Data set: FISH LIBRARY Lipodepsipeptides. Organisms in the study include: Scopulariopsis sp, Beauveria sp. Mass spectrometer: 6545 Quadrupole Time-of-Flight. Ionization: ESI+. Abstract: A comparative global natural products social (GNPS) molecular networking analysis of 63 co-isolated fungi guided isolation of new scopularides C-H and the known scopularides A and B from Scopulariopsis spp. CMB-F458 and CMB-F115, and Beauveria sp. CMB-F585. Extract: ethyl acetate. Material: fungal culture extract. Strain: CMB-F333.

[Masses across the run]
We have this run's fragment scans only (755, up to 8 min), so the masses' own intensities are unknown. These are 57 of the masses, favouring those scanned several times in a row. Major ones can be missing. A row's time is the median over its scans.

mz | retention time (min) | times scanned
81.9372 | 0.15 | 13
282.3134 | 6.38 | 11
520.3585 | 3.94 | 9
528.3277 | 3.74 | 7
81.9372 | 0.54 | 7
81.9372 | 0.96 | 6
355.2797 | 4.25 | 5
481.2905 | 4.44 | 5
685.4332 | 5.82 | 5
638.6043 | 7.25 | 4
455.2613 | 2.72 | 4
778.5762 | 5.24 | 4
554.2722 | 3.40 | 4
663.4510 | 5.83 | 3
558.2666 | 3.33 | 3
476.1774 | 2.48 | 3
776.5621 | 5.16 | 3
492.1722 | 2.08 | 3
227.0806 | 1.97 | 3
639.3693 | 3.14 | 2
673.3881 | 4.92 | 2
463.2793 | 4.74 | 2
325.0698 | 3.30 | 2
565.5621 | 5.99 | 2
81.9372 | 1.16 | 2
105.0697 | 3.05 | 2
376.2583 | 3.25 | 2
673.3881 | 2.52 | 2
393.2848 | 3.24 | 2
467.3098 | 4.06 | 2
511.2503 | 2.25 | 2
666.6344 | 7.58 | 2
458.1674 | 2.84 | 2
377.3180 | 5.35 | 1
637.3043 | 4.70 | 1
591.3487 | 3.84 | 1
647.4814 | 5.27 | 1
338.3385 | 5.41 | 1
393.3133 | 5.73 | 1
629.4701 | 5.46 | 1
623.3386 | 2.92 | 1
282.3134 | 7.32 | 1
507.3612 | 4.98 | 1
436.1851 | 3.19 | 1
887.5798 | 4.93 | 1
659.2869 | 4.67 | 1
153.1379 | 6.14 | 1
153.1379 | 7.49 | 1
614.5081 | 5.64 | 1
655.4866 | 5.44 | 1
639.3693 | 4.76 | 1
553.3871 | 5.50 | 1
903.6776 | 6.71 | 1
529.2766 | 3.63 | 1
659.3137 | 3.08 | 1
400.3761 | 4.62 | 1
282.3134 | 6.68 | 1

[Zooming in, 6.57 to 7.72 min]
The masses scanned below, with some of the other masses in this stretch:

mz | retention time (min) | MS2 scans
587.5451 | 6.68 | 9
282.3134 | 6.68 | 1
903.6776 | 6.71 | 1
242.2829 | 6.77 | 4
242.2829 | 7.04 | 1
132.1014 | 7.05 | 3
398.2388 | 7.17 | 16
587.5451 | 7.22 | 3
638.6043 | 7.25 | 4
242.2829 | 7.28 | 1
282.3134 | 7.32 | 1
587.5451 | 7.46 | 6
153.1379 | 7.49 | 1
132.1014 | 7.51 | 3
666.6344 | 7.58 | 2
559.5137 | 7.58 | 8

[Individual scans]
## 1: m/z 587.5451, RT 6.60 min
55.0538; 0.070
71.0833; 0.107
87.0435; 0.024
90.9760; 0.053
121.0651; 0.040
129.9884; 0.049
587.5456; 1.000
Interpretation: Fragments with one fitting formula: 87.0435 C4H7O2+, 55.0538 C4H7+.

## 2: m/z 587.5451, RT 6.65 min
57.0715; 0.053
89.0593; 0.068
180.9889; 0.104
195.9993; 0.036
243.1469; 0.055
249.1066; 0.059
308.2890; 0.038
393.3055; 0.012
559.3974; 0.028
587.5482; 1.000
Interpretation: Fragments with one fitting formula: 89.0593 C4H9O2+, 57.0715 C4H9+. Possible markers: 89.0593 (polyethylene glycol unit).

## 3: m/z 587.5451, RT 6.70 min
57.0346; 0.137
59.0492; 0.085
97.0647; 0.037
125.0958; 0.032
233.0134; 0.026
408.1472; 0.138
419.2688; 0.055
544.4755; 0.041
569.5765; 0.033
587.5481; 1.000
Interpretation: Fragments with one fitting formula: 59.0492 C3H7O+, 57.0346 C3H5O+.

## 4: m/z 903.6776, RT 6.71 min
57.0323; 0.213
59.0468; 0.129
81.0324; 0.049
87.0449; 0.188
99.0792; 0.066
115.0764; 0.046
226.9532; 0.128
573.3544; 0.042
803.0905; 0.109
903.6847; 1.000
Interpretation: Fragments with one fitting formula: 87.0449 C4H7O2+, 57.0323 C3H5O+.

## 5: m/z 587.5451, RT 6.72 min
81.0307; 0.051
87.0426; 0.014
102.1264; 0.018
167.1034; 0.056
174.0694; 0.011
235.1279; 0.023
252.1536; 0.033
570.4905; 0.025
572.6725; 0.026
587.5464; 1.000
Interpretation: Fragments with one fitting formula: 102.1264 C6H16N+, 87.0426 C4H7O2+.

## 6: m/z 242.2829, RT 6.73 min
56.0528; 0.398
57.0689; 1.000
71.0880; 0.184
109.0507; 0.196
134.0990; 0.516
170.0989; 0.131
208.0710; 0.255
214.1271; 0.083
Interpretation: The ion is C16H36N+. Some main peaks are unassigned, so the spectrum may be mixed.

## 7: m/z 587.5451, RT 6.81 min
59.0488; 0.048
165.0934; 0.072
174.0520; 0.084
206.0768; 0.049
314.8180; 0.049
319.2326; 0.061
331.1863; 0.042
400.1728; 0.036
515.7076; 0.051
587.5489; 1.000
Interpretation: Fragments with one fitting formula: 59.0488 C3H7O+.

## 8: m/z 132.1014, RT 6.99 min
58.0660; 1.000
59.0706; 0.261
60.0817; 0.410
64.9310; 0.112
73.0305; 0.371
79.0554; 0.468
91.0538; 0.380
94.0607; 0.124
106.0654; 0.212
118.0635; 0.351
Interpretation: C6H14NO2+; most likely C6H13NO2 as [M+H]+. No structure assigned. This scan alone may not settle the call.
Assigned peaks: m/z 79.0554 C6H7+ (loss of 2 H2O + NH3) | m/z 60.0817 C3H10N+ (loss of C3H4O2) | m/z 58.0660 C3H8N+ (loss of C3H6O2)

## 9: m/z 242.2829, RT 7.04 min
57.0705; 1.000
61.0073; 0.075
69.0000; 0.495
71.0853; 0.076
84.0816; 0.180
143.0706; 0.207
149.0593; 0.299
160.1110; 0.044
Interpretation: The ion is C16H36N+.

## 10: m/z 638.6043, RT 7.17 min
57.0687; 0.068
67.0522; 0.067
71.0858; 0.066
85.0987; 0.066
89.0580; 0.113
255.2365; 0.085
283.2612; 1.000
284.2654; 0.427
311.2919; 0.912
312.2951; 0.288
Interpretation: Best ion formula, uncertain: C40H80NO4+.
Assigned peaks: m/z 311.2919 C20H39O2+ | m/z 283.2612 C18H35O2+ | m/z 71.0858 C5H11+ | m/z 67.0522 C5H7+ | m/z 57.0687 C4H9+

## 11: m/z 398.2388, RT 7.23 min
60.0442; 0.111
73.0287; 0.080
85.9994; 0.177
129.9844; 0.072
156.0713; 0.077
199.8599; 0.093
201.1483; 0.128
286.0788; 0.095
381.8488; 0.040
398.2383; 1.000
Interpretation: Fragments with one fitting formula: 73.0287 C3H5O2+, 60.0442 C2H6NO+.

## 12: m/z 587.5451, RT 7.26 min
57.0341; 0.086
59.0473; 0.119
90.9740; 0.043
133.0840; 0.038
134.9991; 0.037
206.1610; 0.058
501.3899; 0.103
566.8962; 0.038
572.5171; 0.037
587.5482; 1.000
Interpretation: Fragments with one fitting formula: 59.0473 C3H7O+, 57.0341 C3H5O+.

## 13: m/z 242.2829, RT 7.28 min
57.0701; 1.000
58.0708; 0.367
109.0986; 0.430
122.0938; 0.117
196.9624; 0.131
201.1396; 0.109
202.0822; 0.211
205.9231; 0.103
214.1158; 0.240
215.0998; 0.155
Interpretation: The ion is C16H36N+. Some main peaks are unassigned, so the spectrum may be mixed.

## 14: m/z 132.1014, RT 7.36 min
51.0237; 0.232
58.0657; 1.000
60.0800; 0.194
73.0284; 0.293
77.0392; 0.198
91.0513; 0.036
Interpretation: C6H14NO2+; most likely C6H13NO2 as [M+H]+. No structure assigned.
Ranked candidates: 32% Alanine betaine, CC(C(=O)[O-])[N+](C)(C)C as [M+H]+ | 7% (2-methoxy-2-oxoethyl)-trimethylazanium, COC(=O)C[N+](C)(C)C as [M]+ | 4% Beta-alanine betaine, C[N+](C)(C)CCC(=O)[O-] as [M+H]+ | 4% (3-hydroxy-2-oxopropyl)-trimethylazanium, C[N+](C)(C)CC(=O)CO as [M]+ | 53% not listed
Assigned peaks: m/z 73.0284 C3H5O2+ (loss of C3H9N) | m/z 60.0800 C3H10N+ (loss of C3H4O2) | m/z 58.0657 C3H8N+ (loss of C3H6O2) | m/z 51.0237 C4H3+

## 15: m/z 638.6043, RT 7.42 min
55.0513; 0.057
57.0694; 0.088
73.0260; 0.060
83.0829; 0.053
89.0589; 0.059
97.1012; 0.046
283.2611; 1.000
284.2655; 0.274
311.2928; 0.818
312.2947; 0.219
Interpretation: Best ion formula, uncertain: C40H80NO4+.
Assigned peaks: m/z 311.2928 C20H39O2+ | m/z 283.2611 C18H35O2+ | m/z 97.1012 C7H13+ | m/z 57.0694 C4H9+

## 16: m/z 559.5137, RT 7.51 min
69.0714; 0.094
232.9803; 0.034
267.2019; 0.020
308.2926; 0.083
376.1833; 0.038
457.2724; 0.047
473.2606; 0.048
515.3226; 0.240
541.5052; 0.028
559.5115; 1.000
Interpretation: Neutral losses: H2O to 541.5052. Fragments with one fitting formula: 69.0714 C5H9+.

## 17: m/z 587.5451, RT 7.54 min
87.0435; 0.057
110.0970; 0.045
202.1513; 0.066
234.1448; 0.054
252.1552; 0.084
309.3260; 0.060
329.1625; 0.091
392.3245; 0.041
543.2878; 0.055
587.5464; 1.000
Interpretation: Fragments with one fitting formula: 110.0970 C7H12N+, 87.0435 C4H7O2+.

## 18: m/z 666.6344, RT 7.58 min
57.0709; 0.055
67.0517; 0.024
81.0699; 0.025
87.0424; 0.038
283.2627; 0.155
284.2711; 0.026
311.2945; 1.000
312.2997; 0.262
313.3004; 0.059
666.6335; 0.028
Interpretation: Best ion formula, uncertain: C42H84NO4+.
Assigned peaks: m/z 666.6335 C42H84NO4+ (precursor) | m/z 311.2945 C20H39O2+ | m/z 283.2627 C18H35O2+ | m/z 57.0709 C4H9+

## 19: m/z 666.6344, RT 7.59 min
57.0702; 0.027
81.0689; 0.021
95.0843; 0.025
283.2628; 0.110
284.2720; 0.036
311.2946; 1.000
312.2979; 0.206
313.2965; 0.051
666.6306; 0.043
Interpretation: Best ion formula, uncertain: C42H84NO4+.
Assigned peaks: m/z 666.6306 C42H84NO4+ (precursor) | m/z 311.2946 C20H39O2+ | m/z 283.2628 C18H35O2+

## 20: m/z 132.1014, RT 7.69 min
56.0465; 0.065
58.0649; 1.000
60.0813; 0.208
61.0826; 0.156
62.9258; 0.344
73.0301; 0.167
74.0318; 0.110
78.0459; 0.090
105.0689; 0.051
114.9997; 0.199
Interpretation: The ion is C6H14NO2+. This scan alone may not settle the call.
Ranked candidates: 23% Beta-alanine betaine, C[N+](C)(C)CCC(=O)[O-] as [M]+ | 6% Alanine betaine, CC(C(=O)[O-])[N+](C)(C)C as [M+H]+ | 5% (3-hydroxy-2-oxopropyl)-trimethylazanium, C[N+](C)(C)CC(=O)CO as [M]+ | 4% (2-methoxy-2-oxoethyl)-trimethylazanium, COC(=O)C[N+](C)(C)C as [M]+ | 62% not listed
Assigned peaks: m/z 60.0813 C3H10N+ (loss of C3H4O2) | m/z 58.0649 C3H8N+ (loss of C3H6O2)

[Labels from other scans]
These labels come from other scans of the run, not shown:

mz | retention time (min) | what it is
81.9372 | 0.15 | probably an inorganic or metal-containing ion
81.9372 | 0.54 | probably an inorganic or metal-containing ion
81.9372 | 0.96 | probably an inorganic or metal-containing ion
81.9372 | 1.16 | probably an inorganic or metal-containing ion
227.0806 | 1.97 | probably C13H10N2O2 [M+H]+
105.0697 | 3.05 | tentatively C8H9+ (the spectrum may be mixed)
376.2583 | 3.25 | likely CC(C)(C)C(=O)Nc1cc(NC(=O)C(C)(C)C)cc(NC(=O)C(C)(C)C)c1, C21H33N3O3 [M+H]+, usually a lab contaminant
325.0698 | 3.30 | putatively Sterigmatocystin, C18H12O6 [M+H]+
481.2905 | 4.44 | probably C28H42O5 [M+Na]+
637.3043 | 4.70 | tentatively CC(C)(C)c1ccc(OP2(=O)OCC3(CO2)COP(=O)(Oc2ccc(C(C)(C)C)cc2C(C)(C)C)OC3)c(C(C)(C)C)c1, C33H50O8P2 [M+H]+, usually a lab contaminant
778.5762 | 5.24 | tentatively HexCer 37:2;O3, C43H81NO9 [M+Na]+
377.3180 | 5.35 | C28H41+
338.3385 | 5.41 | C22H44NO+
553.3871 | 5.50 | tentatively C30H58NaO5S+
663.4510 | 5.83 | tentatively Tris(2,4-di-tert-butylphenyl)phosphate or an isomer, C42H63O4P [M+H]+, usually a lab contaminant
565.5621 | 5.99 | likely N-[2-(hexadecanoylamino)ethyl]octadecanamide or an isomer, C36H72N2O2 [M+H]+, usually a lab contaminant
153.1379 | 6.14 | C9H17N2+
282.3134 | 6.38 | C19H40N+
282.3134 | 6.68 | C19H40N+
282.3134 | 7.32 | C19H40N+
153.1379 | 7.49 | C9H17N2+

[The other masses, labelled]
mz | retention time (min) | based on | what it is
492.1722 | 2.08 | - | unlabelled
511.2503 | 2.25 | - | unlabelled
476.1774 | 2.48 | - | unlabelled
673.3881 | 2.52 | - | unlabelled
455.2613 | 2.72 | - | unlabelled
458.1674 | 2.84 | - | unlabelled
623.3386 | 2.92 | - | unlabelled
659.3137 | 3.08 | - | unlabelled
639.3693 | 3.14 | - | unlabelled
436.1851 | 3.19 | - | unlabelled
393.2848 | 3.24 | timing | probably [M+NH4]+ of the molecule that gives 376.2583 (C21H33N3O3), usually a lab contaminant
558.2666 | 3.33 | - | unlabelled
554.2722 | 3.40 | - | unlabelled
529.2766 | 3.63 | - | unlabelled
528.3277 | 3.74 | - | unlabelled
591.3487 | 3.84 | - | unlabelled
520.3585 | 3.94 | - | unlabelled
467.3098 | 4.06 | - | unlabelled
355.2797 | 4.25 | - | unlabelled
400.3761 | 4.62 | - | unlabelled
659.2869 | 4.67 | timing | probably [M+Na]+ of the molecule that gives 637.3043 (C33H50O8P2), usually a lab contaminant
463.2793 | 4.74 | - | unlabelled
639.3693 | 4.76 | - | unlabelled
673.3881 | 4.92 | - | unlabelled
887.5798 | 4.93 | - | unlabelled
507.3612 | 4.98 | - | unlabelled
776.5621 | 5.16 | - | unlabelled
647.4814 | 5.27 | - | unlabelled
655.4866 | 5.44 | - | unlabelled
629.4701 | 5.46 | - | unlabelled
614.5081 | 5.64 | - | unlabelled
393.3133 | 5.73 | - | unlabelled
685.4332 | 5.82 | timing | probably [M+Na]+ of the molecule that gives 663.4510 (tentatively Tris(2,4-di-tert-butylphenyl)phosphate or an isomer), usually a lab contaminant
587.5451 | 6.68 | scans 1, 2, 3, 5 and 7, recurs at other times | unlabelled (perhaps background, or a peak's tail)
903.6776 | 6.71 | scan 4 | unlabelled
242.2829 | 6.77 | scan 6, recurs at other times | probably C16H36N+ (the spectrum may be mixed) (perhaps background, or a peak's tail)
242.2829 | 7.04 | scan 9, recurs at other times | probably C16H36N+ (perhaps background, or a peak's tail)
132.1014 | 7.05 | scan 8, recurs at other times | probably C6H13NO2 [M+H]+ (perhaps background, or a peak's tail)
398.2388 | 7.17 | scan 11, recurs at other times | unlabelled (perhaps background, or a peak's tail)
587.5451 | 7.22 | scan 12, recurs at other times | unlabelled (perhaps background, or a peak's tail)
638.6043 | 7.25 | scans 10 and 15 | tentatively C40H80NO4+
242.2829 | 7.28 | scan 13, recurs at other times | probably C16H36N+ (the spectrum may be mixed) (perhaps background, or a peak's tail)
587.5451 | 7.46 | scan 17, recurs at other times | unlabelled (perhaps background, or a peak's tail)
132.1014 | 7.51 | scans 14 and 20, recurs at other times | probably C6H13NO2 [M+H]+ (perhaps background, or a peak's tail)
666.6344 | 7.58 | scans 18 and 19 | tentatively C42H84NO4+
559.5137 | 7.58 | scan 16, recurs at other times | unlabelled (perhaps background, or a peak's tail)

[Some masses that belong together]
- At 3.25 min, 2 masses probably come from one molecule, likely CC(C)(C)C(=O)Nc1cc(NC(=O)C(C)(C)C)cc(NC(=O)C(C)(C)C)c1 (C21H33N3O3), usually a lab contaminant: 376.2583 [M+H]+ and 393.2848 [M+NH4]+.
- At 4.70 min, 2 masses probably come from one molecule, tentatively CC(C)(C)c1ccc(OP2(=O)OCC3(CO2)COP(=O)(Oc2ccc(C(C)(C)C)cc2C(C)(C)C)OC3)c(C(C)(C)C)c1 (C33H50O8P2), usually a lab contaminant: 637.3043 [M+H]+ and 659.2869 [M+Na]+.
- At 5.83 min, 2 masses probably come from one molecule, tentatively Tris(2,4-di-tert-butylphenyl)phosphate or an isomer (C42H63O4P), usually a lab contaminant: 663.4510 [M+H]+ and 685.4332 [M+Na]+.